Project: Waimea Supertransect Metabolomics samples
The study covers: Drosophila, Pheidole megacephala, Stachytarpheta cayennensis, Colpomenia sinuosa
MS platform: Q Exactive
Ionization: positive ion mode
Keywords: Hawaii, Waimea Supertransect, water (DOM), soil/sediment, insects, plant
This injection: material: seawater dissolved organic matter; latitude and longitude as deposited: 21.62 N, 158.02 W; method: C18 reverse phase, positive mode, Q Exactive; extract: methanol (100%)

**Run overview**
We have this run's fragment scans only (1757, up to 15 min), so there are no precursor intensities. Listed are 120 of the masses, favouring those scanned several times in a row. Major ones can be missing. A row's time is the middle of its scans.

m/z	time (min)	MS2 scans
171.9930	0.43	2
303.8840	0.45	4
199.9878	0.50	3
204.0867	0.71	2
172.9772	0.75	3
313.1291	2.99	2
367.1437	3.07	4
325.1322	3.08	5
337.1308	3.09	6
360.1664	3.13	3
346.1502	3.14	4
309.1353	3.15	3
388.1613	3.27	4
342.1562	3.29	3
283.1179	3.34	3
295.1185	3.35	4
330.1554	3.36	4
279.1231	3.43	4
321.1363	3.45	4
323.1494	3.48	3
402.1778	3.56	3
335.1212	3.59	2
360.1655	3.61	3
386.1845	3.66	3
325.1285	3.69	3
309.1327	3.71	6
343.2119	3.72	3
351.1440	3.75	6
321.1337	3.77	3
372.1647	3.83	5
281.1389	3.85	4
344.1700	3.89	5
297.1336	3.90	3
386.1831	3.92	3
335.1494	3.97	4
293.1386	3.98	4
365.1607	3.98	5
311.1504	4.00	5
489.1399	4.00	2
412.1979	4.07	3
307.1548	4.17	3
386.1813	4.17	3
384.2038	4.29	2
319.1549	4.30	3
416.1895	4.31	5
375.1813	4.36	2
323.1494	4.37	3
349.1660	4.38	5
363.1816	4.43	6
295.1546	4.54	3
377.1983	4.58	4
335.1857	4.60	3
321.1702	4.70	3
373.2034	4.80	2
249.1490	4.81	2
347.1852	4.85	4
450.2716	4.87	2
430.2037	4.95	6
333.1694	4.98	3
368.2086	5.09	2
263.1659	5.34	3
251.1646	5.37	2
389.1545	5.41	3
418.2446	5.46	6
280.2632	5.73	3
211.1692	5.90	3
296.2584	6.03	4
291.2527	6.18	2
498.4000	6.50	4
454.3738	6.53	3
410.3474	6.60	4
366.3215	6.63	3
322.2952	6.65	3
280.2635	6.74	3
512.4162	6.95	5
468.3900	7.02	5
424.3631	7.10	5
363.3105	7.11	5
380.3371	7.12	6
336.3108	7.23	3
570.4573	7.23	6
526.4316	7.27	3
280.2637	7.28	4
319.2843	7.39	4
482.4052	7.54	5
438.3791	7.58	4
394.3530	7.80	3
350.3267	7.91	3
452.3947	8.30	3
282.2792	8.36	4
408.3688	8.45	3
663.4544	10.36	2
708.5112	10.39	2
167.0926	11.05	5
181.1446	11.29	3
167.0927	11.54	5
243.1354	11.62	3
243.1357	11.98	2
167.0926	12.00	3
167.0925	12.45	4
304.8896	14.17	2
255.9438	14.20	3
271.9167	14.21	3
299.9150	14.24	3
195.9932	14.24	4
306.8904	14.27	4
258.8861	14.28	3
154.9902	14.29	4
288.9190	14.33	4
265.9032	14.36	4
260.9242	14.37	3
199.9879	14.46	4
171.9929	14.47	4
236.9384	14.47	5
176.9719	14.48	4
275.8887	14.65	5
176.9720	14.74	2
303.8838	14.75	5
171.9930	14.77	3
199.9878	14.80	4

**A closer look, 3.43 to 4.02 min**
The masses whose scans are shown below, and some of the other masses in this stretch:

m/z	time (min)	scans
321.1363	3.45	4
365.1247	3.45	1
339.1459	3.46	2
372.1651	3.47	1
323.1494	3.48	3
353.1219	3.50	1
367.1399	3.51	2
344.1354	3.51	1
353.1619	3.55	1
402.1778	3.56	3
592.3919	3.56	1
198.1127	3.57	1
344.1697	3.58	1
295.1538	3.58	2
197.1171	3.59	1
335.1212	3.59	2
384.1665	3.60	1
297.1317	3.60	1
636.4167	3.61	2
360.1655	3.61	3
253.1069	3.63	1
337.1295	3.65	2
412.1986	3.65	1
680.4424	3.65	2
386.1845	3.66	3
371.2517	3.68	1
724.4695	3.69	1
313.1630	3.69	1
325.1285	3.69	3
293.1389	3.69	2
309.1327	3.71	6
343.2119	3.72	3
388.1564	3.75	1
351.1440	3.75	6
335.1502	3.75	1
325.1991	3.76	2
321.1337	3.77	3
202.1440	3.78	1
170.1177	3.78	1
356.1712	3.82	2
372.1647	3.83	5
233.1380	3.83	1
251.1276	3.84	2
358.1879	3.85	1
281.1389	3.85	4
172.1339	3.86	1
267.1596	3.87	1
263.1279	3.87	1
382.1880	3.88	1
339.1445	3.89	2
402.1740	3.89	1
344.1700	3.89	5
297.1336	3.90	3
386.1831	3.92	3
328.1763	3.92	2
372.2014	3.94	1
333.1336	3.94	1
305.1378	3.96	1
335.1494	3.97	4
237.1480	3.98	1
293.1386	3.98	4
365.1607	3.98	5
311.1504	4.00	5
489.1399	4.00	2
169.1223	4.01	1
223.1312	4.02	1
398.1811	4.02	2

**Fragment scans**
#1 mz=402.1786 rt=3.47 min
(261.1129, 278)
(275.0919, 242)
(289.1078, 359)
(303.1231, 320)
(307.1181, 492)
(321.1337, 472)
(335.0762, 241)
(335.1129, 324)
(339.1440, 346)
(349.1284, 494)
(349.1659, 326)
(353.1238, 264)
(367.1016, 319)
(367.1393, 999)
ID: Probably not a sample metabolite as such: calcium adduct ion, CaC17H32NO7+.

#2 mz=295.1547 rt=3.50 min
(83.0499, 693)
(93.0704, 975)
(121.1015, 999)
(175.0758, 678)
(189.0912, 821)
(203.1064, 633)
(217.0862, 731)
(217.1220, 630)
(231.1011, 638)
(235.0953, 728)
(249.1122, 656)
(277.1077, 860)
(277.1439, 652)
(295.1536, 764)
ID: C16H23O5+; most likely C16H22O5 as [M+H]+. No structure assigned.
Peak formulas, by exact mass: 83.0499 C5H7O+; 93.0704 C7H9+; 121.1015 C9H13+ (C7H10O5 lost); 175.0758 C11H11O2+ (C5H12O3 lost); 189.0912 C12H13O2+ (C4H10O3 lost); 203.1064 C13H15O2+ (C3H8O3 lost); 217.0862 C13H13O3+; 249.1122 C14H17O4+ (C2H6O lost); 277.1439 C16H21O4+ (H2O lost); 295.1536 C16H23O5+ precursor

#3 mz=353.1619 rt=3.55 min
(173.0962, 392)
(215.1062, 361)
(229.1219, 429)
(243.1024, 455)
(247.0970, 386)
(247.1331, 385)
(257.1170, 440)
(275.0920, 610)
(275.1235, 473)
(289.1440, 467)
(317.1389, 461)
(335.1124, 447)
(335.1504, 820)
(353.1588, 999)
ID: C18H25O7+; most likely C18H24O7 as [M+H]+. No structure assigned.
Peak formulas, by exact mass: 173.0962 C12H13O+ (C6H12O6 lost); 243.1024 C15H15O3+; 247.0970 C14H15O4+ (C4H10O3 lost); 247.1331 C15H19O3+ (C3H6O4 lost); 257.1170 C16H17O3+; 275.0920 C15H15O5+; 289.1440 C17H21O4+ (CH2O2 + H2O lost); 317.1389 C18H21O5+ (2 H2O lost); 335.1504 C18H23O6+ (H2O lost); 353.1588 C18H25O7+ precursor

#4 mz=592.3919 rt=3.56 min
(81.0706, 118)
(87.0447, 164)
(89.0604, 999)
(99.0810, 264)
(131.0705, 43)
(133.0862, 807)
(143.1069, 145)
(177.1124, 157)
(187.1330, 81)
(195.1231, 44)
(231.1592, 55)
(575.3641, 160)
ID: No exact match. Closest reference: dodecaethylene glycol, OCCOCCOCCOCCOCCOCCOCCOCCOCCOCCOCCOCCO ([M+NH4]+ 564.3590), shifted by +28.0313 (+C2H4). 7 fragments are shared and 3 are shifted. That gives C26H54O13 ([M+NH4]+). Treat the relationship as a lead only.
Peak formulas, by exact mass: 87.0447 C4H7O2+; 89.0604 C4H9O2+; 131.0705 C6H11O3+; 133.0862 C6H13O3+; 177.1124 C8H17O4+; 575.3641 C26H55O13+ (NH3 lost)

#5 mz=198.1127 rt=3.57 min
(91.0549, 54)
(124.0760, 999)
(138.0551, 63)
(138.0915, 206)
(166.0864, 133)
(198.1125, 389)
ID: C10H16NO3+; most likely C10H15NO3 as [M+H]+. No structure assigned.
Peak formulas, by exact mass: 91.0549 C7H7+ (C3H9NO3 lost); 124.0760 C7H10NO+ (C3H6O2 lost); 138.0551 C7H8NO2+ (C3H8O lost); 138.0915 C8H12NO+ (C2H4O2 lost); 166.0864 C9H12NO2+ (CH4O lost); 198.1125 C10H16NO3+ precursor

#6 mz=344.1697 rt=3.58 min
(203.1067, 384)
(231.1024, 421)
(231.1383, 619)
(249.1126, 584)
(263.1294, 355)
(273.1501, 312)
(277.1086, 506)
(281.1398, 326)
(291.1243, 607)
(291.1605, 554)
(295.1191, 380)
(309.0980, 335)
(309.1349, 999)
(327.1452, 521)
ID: C16H26NO7+; most likely C16H22O7 as [M+NH4]+. No structure assigned.
Peak formulas, by exact mass: 203.1067 C13H15O2+; 231.1024 C14H15O3+; 231.1383 C15H19O2+; 249.1126 C14H17O4+; 263.1294 C15H19O4+; 277.1086 C15H17O5+; 281.1398 C15H21O5+ (CH5NO2 lost); 291.1243 C16H19O5+ (2 H2O + NH3 lost); 295.1191 C15H19O6+; 309.1349 C16H21O6+ (H2O + NH3 lost); 327.1452 C16H23O7+ (NH3 lost)

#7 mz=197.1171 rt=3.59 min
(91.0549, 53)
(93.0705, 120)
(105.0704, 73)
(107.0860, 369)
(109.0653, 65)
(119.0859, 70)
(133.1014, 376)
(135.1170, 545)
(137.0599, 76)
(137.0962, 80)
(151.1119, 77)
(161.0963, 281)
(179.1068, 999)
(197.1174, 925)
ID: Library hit: Loliolide; C11H16O3; [M+H]+; C1=C2C(C)(C)CC(O)CC2(C)OC1=O.
Peak formulas, by exact mass: 91.0549 C7H7+ (C4H10O3 lost); 93.0705 C7H9+ (C4H8O3 lost); 105.0704 C8H9+ (C3H8O3 lost); 107.0860 C8H11+ (C3H6O3 lost); 109.0653 C7H9O+ (C4H8O2 lost); 119.0859 C9H11+ (C2H6O3 lost); 133.1014 C10H13+ (CH2O2 + H2O lost); 135.1170 C10H15+ (CH2O3 lost); 137.0599 C8H9O2+ (C3H8O lost); 137.0962 C9H13O+ (C2H4O2 lost); 151.1119 C10H15O+ (CH2O2 lost); 161.0963 C11H13O+ (2 H2O lost); 179.1068 C11H15O2+ (H2O lost); 197.1174 C11H17O3+ precursor

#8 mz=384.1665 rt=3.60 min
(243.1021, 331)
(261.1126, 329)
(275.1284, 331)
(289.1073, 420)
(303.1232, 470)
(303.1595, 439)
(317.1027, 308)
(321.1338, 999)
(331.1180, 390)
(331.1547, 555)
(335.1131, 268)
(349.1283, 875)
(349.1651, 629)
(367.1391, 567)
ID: C18H26NO8+; most likely C18H22O8 as [M+NH4]+. No structure assigned.
Peak formulas, by exact mass: 243.1021 C15H15O3+; 261.1126 C15H17O4+ (C3H9NO4 lost); 275.1284 C16H19O4+ (C2H7NO4 lost); 289.1073 C16H17O5+; 303.1232 C17H19O5+; 317.1027 C17H17O6+; 321.1338 C17H21O6+ (CH5NO2 lost); 331.1180 C18H19O6+ (2 H2O + NH3 lost); 335.1131 C17H19O7+; 349.1283 C18H21O7+ (H2O + NH3 lost); 367.1391 C18H23O8+ (NH3 lost)

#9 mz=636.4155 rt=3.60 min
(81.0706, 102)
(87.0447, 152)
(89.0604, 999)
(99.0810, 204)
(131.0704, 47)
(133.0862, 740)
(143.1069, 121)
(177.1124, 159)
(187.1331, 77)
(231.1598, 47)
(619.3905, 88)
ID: C28H62NO14+; most likely C28H58O14 as [M+NH4]+. No structure assigned.
Peak formulas, by exact mass: 81.0706 C6H9+; 87.0447 C4H7O2+; 89.0604 C4H9O2+; 99.0810 C6H11O+; 131.0704 C6H11O3+; 133.0862 C6H13O3+; 143.1069 C8H15O2+; 177.1124 C8H17O4+; 187.1331 C10H19O3+; 231.1598 C12H23O4+; 619.3905 C28H59O14+ (NH3 lost)

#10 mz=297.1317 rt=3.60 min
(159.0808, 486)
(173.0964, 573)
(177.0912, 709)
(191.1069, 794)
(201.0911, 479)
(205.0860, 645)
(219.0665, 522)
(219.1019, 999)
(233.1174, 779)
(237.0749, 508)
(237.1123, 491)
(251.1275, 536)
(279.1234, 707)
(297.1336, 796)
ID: C15H21O6+; most likely C15H20O6 as [M+H]+. No structure assigned.
Peak formulas, by exact mass: 159.0808 C11H11O+ (C4H10O5 lost); 173.0964 C12H13O+ (C3H8O5 lost); 177.0912 C11H13O2+ (C4H8O4 lost); 191.1069 C12H15O2+ (C3H6O4 lost); 201.0911 C13H13O2+; 205.0860 C12H13O3+ (C3H8O3 lost); 219.0665 C12H11O4+; 219.1019 C13H15O3+ (C2H6O3 lost); 233.1174 C14H17O3+ (CH2O2 + H2O lost); 237.1123 C13H17O4+ (C2H4O2 lost); 251.1275 C14H19O4+ (CH2O2 lost); 279.1234 C15H19O5+ (H2O lost); 297.1336 C15H21O6+ precursor

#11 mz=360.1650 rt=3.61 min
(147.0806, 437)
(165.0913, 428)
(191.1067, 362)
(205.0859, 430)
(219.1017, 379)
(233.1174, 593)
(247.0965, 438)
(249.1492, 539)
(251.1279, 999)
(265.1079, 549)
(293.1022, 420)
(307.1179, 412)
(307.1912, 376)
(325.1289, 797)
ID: C16H26NO8+; most likely C16H22O8 as [M+NH4]+. No structure assigned.
Peak formulas, by exact mass: 147.0806 C10H11O+; 165.0913 C10H13O2+ (C6H13NO6 lost); 191.1067 C12H15O2+ (C4H11NO6 lost); 219.1017 C13H15O3+; 233.1174 C14H17O3+; 247.0965 C14H15O4+; 249.1492 C15H21O3+ (CH5NO5 lost); 251.1279 C14H19O4+ (C2H7NO4 lost); 265.1079 C14H17O5+; 293.1022 C15H17O6+; 307.1179 C16H19O6+ (2 H2O + NH3 lost); 325.1289 C16H21O7+ (H2O + NH3 lost)

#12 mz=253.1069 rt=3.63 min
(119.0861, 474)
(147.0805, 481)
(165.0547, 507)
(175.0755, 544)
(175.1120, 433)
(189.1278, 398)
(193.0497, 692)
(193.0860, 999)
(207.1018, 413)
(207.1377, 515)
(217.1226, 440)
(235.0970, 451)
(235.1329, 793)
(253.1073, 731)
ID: The ion is C13H17O5+.
Peak formulas, by exact mass: 119.0861 C9H11+ (C4H6O5 lost); 147.0805 C10H11O+ (C3H6O4 lost); 165.0547 C9H9O3+ (C4H8O2 lost); 175.0755 C11H11O2+ (C2H6O3 lost); 175.1120 C12H15O+ (CH2O4 lost); 193.0497 C10H9O4+ (C3H8O lost); 193.0860 C11H13O3+ (C2H4O2 lost); 207.1018 C12H15O3+ (CH2O2 lost); 235.0970 C13H15O4+ (H2O lost); 253.1073 C13H17O5+ precursor

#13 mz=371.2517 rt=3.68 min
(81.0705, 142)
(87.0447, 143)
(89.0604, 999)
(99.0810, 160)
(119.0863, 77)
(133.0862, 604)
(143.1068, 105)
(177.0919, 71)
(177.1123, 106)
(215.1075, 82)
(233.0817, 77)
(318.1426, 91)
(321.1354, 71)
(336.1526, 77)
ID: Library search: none. No confident formula. Fragments with one fitting formula: 119.0863 C9H11+, 99.0810 C6H11O+, 89.0604 C4H9O2+, 87.0447 C4H7O2+, 81.0705 C6H9+. Possible markers: 89.0604 (polyethylene glycol unit).

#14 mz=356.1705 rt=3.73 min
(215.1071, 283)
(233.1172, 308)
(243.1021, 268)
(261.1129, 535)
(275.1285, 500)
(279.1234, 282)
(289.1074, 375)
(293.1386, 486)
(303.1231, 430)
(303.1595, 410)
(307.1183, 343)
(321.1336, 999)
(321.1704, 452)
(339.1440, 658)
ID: C17H26NO7+; most likely C17H22O7 as [M+NH4]+. No structure assigned.
Peak formulas, by exact mass: 215.1071 C14H15O2+; 233.1172 C14H17O3+ (C3H9NO4 lost); 243.1021 C15H15O3+; 261.1129 C15H17O4+; 275.1285 C16H19O4+; 279.1234 C15H19O5+ (C2H7NO2 lost); 289.1074 C16H17O5+; 293.1386 C16H21O5+ (CH5NO2 lost); 303.1231 C17H19O5+ (2 H2O + NH3 lost); 307.1183 C16H19O6+; 321.1336 C17H21O6+ (H2O + NH3 lost); 339.1440 C17H23O7+ (NH3 lost)

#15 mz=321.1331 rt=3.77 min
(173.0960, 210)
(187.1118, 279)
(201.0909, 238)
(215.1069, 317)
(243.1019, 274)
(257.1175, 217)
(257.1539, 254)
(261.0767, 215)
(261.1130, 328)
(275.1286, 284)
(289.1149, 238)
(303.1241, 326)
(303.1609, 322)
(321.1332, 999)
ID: Comes out with scan 14, and the two masses fit one molecule, C17H22O7, as [M+NH4]+ there and [M+H-H2O]+ here. So this ion is probably C17H21O6+.
Peak formulas, by exact mass: 173.0960 C12H13O+ (C5H8O5 lost); 187.1118 C13H15O+ (C4H6O5 lost); 201.0909 C13H13O2+ (C4H8O4 lost); 215.1069 C14H15O2+ (C3H6O4 lost); 243.1019 C15H15O3+ (C2H6O3 lost); 257.1175 C16H17O3+ (CH2O2 + H2O lost); 261.0767 C14H13O5+ (C3H8O lost); 261.1130 C15H17O4+ (C2H4O2 lost); 275.1286 C16H19O4+ (CH2O2 lost); 303.1241 C17H19O5+ (H2O lost); 321.1332 C17H21O6+ precursor

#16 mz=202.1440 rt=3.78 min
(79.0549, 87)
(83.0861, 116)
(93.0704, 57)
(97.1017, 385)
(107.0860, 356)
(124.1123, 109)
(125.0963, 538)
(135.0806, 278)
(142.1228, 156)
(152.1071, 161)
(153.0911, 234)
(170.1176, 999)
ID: The ion is C10H20NO3+. Likely class: Fatty Acyls.
Peak formulas, by exact mass: 79.0549 C6H7+; 83.0861 C6H11+ (C4H9NO3 lost); 93.0704 C7H9+; 97.1017 C7H13+ (C3H7NO3 lost); 107.0860 C8H11+; 124.1123 C8H14N+ (C2H6O3 lost); 125.0963 C8H13O+ (C2H7NO2 lost); 135.0806 C9H11O+; 142.1228 C8H16NO+ (C2H4O2 lost); 152.1071 C9H14NO+; 153.0911 C9H13O2+; 170.1176 C9H16NO2+ (CH4O lost)

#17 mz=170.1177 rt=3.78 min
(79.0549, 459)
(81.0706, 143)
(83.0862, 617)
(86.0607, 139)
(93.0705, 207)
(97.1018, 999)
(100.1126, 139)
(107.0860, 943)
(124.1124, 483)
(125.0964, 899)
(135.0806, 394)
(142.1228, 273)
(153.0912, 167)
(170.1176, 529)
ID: The ion is C9H16NO2+. May be an in-source fragment.
Peak formulas, by exact mass: 79.0549 C6H7+ (C3H9NO2 lost); 81.0706 C6H9+ (C3H7NO2 lost); 83.0862 C6H11+ (C3H5NO2 lost); 86.0607 C4H8NO+ (C5H8O lost); 93.0705 C7H9+ (C2H7NO2 lost); 97.1018 C7H13+ (C2H3NO2 lost); 100.1126 C6H14N+ (C3H2O2 lost); 107.0860 C8H11+ (CH5NO2 lost); 124.1124 C8H14N+ (CH2O2 lost); 125.0964 C8H13O+ (CH3NO lost); 135.0806 C9H11O+ (H2O + NH3 lost); 142.1228 C8H16NO+ (CO lost); 153.0912 C9H13O2+ (NH3 lost); 170.1176 C9H16NO2+ precursor

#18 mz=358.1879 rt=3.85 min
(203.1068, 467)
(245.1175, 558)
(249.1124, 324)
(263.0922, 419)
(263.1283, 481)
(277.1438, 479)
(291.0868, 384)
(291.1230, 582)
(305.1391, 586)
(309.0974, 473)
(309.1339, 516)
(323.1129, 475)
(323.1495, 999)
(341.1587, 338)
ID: C17H28NO7+; most likely C17H24O7 as [M+NH4]+. No structure assigned.
Peak formulas, by exact mass: 245.1175 C15H17O3+; 249.1124 C14H17O4+; 263.0922 C14H15O5+; 263.1283 C15H19O4+; 277.1438 C16H21O4+; 291.1230 C16H19O5+; 305.1391 C17H21O5+ (2 H2O + NH3 lost); 309.1339 C16H21O6+; 323.1495 C17H23O6+ (H2O + NH3 lost)

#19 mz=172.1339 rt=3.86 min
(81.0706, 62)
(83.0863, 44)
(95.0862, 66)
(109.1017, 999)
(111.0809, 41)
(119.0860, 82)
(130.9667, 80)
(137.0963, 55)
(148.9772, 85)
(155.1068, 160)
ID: C9H18NO2+; most likely C9H14O2 as [M+NH4]+. No structure assigned.
Peak formulas, by exact mass: 81.0706 C6H9+ (C3H9NO2 lost); 83.0863 C6H11+ (C3H7NO2 lost); 95.0862 C7H11+ (C2H7NO2 lost); 109.1017 C8H13+ (CH5NO2 lost); 111.0809 C7H11O+ (C2H7NO lost); 119.0860 C9H11+ (2 H2O + NH3 lost); 137.0963 C9H13O+ (H2O + NH3 lost); 155.1068 C9H15O2+ (NH3 lost)

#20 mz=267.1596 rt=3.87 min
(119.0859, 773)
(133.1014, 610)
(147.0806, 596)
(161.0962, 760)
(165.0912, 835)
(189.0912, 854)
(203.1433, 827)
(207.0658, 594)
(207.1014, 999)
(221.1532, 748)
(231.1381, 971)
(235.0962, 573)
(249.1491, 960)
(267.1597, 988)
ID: The ion is C15H23O4+.
Peak formulas, by exact mass: 119.0859 C9H11+ (C6H12O4 lost); 133.1014 C10H13+ (C5H10O4 lost); 147.0806 C10H11O+ (C5H12O3 lost); 161.0962 C11H13O+ (C4H10O3 lost); 165.0912 C10H13O2+ (C5H10O2 lost); 189.0912 C12H13O2+; 203.1433 C14H19O+ (CH2O2 + H2O lost); 207.1014 C12H15O3+ (C3H8O lost); 231.1381 C15H19O2+ (2 H2O lost); 249.1491 C15H21O3+ (H2O lost); 267.1597 C15H23O4+ precursor

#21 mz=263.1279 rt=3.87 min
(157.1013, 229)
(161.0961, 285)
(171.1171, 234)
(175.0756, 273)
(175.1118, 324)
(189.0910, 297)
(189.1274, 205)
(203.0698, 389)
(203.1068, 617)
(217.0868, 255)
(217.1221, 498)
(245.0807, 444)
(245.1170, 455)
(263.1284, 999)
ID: The ion is C15H19O4+.
Peak formulas, by exact mass: 157.1013 C12H13+ (C3H6O4 lost); 161.0961 C11H13O+ (C4H6O3 lost); 171.1171 C13H15+ (C2H4O4 lost); 175.0756 C11H11O2+ (C4H8O2 lost); 175.1118 C12H15O+ (C3H4O3 lost); 189.0910 C12H13O2+ (C3H6O2 lost); 189.1274 C13H17O+ (C2H2O3 lost); 203.1068 C13H15O2+ (C2H4O2 lost); 217.0868 C13H13O3+ (C2H6O lost); 217.1221 C14H17O2+ (CH2O2 lost); 245.1170 C15H17O3+ (H2O lost); 263.1284 C15H19O4+ precursor

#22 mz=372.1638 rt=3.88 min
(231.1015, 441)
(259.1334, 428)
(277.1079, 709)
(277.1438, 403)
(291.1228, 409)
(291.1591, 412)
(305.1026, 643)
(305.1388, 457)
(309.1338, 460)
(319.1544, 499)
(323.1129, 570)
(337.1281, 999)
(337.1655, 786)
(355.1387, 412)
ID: C17H26NO8+; most likely C17H22O8 as [M+NH4]+. No structure assigned.
Peak formulas, by exact mass: 231.1015 C14H15O3+; 259.1334 C16H19O3+; 277.1079 C15H17O5+; 277.1438 C16H21O4+ (CH5NO4 lost); 291.1228 C16H19O5+; 305.1026 C16H17O6+; 309.1338 C16H21O6+ (CH5NO2 lost); 323.1129 C16H19O7+; 337.1281 C17H21O7+ (H2O + NH3 lost); 355.1387 C17H23O8+ (NH3 lost)

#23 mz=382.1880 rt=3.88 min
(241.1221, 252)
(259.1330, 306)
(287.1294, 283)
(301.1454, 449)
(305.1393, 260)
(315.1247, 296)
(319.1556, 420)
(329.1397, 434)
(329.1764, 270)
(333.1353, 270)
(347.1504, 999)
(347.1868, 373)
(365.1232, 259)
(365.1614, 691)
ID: C19H28NO7+; most likely C19H24O7 as [M+NH4]+. No structure assigned.
Peak formulas, by exact mass: 241.1221 C16H17O2+; 259.1330 C16H19O3+ (C3H9NO4 lost); 287.1294 C17H19O4+; 301.1454 C18H21O4+; 305.1393 C17H21O5+ (C2H7NO2 lost); 315.1247 C18H19O5+; 319.1556 C18H23O5+ (CH5NO2 lost); 329.1397 C19H21O5+ (2 H2O + NH3 lost); 333.1353 C18H21O6+; 347.1504 C19H23O6+ (H2O + NH3 lost); 365.1614 C19H25O7+ (NH3 lost)

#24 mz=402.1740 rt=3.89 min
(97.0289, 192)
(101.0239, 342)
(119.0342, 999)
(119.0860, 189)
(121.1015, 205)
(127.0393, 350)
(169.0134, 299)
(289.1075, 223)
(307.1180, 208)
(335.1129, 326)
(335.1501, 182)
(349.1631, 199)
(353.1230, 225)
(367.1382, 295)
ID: Tentative composition C18H28NO9+. This scan alone may not settle the call.
Peak formulas, by exact mass: 97.0289 C5H5O2+; 101.0239 C4H5O3+; 119.0342 C4H7O4+; 119.0860 C9H11+; 121.1015 C9H13+; 127.0393 C6H7O3+; 169.0134 C7H5O5+; 289.1075 C16H17O5+; 307.1180 C16H19O6+; 335.1129 C17H19O7+; 353.1230 C17H21O8+

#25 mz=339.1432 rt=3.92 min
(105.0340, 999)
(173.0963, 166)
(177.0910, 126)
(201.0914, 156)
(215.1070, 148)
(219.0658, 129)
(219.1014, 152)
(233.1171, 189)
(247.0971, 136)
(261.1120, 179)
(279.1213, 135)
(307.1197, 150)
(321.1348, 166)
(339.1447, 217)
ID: Comes out with scan 14, and the two masses fit one molecule, C17H22O7, as [M+NH4]+ there and [M+H]+ here. The ion is then C17H23O7+.
Peak formulas, by exact mass: 105.0340 C7H5O+; 173.0963 C12H13O+ (C5H10O6 lost); 177.0910 C11H13O2+ (C6H10O5 lost); 201.0914 C13H13O2+ (C4H10O5 lost); 215.1070 C14H15O2+ (C3H8O5 lost); 219.0658 C12H11O4+ (C5H12O3 lost); 219.1014 C13H15O3+ (C4H8O4 lost); 233.1171 C14H17O3+ (C3H6O4 lost); 247.0971 C14H15O4+ (C3H8O3 lost); 261.1120 C15H17O4+ (C2H6O3 lost); 307.1197 C16H19O6+ (CH4O lost); 321.1348 C17H21O6+ (H2O lost); 339.1447 C17H23O7+ precursor

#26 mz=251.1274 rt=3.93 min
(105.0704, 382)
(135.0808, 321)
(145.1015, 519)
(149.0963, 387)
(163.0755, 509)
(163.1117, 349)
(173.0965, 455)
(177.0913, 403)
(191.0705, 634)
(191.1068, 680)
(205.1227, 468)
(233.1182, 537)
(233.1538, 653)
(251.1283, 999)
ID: The ion is C14H19O4+.
Peak formulas, by exact mass: 105.0704 C8H9+ (C6H10O4 lost); 135.0808 C9H11O+ (C5H8O3 lost); 145.1015 C11H13+ (C3H6O4 lost); 149.0963 C10H13O+ (C4H6O3 lost); 163.0755 C10H11O2+ (C4H8O2 lost); 163.1117 C11H15O+ (C3H4O3 lost); 173.0965 C12H13O+ (C2H6O3 lost); 177.0913 C11H13O2+ (C3H6O2 lost); 191.0705 C11H11O3+ (C3H8O lost); 191.1068 C12H15O2+ (C2H4O2 lost); 205.1227 C13H17O2+ (CH2O2 lost); 233.1182 C14H17O3+ (H2O lost); 251.1283 C14H19O4+ precursor

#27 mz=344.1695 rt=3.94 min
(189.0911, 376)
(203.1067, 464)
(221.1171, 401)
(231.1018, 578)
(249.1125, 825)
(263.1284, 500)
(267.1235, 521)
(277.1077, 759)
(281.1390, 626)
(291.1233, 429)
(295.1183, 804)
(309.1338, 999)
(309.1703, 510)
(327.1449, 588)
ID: C16H26NO7+; most likely C16H22O7 as [M+NH4]+. No structure assigned.
Peak formulas, by exact mass: 189.0911 C12H13O2+; 203.1067 C13H15O2+; 221.1171 C13H17O3+ (C3H9NO4 lost); 231.1018 C14H15O3+; 249.1125 C14H17O4+; 263.1284 C15H19O4+; 267.1235 C14H19O5+ (C2H7NO2 lost); 277.1077 C15H17O5+; 281.1390 C15H21O5+ (CH5NO2 lost); 291.1233 C16H19O5+ (2 H2O + NH3 lost); 295.1183 C15H19O6+; 309.1338 C16H21O6+ (H2O + NH3 lost); 327.1449 C16H23O7+ (NH3 lost)

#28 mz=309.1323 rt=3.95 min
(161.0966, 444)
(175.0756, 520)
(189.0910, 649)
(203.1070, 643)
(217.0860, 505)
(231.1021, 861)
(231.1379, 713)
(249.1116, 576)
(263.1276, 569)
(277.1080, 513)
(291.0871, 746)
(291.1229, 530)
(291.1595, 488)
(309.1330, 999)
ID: C16H21O6+; most likely C16H20O6 as [M+H]+. No structure assigned.
Peak formulas, by exact mass: 161.0966 C11H13O+ (C5H8O5 lost); 175.0756 C11H11O2+ (C5H10O4 lost); 189.0910 C12H13O2+ (C4H8O4 lost); 203.1070 C13H15O2+ (C3H6O4 lost); 217.0860 C13H13O3+ (C3H8O3 lost); 231.1021 C14H15O3+ (C2H6O3 lost); 231.1379 C15H19O2+ (CH2O4 lost); 263.1276 C15H19O4+ (CH2O2 lost); 277.1080 C15H17O5+ (CH4O lost); 291.1229 C16H19O5+ (H2O lost); 309.1330 C16H21O6+ precursor

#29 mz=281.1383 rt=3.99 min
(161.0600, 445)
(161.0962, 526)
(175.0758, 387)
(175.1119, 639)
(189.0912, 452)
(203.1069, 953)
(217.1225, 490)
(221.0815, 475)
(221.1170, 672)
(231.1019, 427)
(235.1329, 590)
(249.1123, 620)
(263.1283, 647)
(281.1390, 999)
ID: The ion is C15H21O5+.
Peak formulas, by exact mass: 161.0600 C10H9O2+ (C5H12O3 lost); 161.0962 C11H13O+ (C4H8O4 lost); 175.0758 C11H11O2+ (C4H10O3 lost); 175.1119 C12H15O+ (C3H6O4 lost); 189.0912 C12H13O2+ (C3H8O3 lost); 203.1069 C13H15O2+ (C2H6O3 lost); 217.1225 C14H17O2+ (CH2O2 + H2O lost); 221.0815 C12H13O4+ (C3H8O lost); 221.1170 C13H17O3+ (C2H4O2 lost); 231.1019 C14H15O3+; 235.1329 C14H19O3+ (CH2O2 lost); 249.1123 C14H17O4+ (CH4O lost); 263.1283 C15H19O4+ (H2O lost); 281.1390 C15H21O5+ precursor

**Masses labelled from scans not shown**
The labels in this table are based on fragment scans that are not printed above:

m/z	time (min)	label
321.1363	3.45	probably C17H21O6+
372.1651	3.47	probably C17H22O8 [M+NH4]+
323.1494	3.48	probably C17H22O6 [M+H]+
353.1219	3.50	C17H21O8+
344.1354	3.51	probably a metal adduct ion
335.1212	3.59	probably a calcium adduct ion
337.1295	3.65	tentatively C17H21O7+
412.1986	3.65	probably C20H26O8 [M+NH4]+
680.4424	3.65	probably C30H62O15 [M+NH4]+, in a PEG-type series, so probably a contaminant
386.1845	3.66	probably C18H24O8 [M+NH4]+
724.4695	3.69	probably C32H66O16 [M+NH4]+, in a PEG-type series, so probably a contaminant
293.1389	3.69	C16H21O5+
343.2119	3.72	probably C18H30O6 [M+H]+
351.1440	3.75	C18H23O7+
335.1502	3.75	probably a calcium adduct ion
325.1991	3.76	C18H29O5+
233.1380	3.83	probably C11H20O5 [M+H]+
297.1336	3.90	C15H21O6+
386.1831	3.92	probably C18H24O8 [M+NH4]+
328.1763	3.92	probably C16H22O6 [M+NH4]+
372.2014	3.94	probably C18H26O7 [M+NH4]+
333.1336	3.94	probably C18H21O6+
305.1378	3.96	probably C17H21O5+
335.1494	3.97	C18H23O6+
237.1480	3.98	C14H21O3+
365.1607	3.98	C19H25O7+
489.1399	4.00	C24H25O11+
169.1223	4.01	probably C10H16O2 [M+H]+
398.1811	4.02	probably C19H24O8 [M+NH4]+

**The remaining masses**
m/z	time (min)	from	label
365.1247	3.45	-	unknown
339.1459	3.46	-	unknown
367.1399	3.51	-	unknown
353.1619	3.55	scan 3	probably C18H24O7 [M+H]+
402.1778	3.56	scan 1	probably a calcium adduct ion
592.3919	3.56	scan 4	probably C26H54O13 [M+NH4]+, in a PEG-type series, so probably a contaminant
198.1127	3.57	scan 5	probably C10H15NO3 [M+H]+
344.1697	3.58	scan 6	probably C16H22O7 [M+NH4]+
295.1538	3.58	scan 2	probably C16H22O5 [M+H]+
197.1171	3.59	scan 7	putatively Loliolide, C11H16O3 [M+H]+
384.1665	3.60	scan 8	probably C18H22O8 [M+NH4]+
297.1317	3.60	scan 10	probably C15H20O6 [M+H]+
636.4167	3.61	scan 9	probably C28H58O14 [M+NH4]+, in a PEG-type series, so probably a contaminant
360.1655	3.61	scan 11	probably C16H22O8 [M+NH4]+
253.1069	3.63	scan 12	C13H17O5+
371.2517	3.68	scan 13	unknown
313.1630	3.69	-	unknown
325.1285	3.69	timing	probably [M+H-H2O]+ of the molecule that gives 360.1655 (C16H22O8)
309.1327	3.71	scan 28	probably C16H20O6 [M+H]+
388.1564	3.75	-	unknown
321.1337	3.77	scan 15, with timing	probably [M+H-H2O]+ of the molecule that gives 356.1712 (C17H22O7)
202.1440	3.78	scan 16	C10H20NO3+
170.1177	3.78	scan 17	C9H16NO2+
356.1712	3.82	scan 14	probably C17H22O7 [M+NH4]+
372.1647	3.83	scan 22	probably C17H22O8 [M+NH4]+
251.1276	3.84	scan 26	C14H19O4+
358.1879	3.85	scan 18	probably C17H24O7 [M+NH4]+
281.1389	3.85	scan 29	C15H21O5+
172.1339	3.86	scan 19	probably C9H14O2 [M+NH4]+
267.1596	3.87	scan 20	C15H23O4+
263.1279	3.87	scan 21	C15H19O4+
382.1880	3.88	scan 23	probably C19H24O7 [M+NH4]+
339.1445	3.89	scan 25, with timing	probably [M+H]+ of the molecule that gives 356.1712 (C17H22O7)
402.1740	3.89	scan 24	tentatively C18H28NO9+
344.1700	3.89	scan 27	probably C16H22O7 [M+NH4]+
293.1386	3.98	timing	probably [M+H-H2O]+ of the molecule that gives 328.1763 (C16H22O6)
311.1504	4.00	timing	probably [M+H]+ of the molecule that gives 328.1763 (C16H22O6)
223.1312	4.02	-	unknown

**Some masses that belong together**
- At 3.61 min, 2 masses probably come from one molecule, C16H22O8: 360.1655 [M+NH4]+ and 325.1285 [M+H-H2O]+.
- At 3.82 min, 3 masses probably come from one molecule, C17H22O7: 356.1712 [M+NH4]+, 339.1445 [M+H]+ and 321.1337 [M+H-H2O]+.
- At 3.92 min, 3 masses probably come from one molecule, C16H22O6: 328.1763 [M+NH4]+, 311.1504 [M+H]+ and 293.1386 [M+H-H2O]+.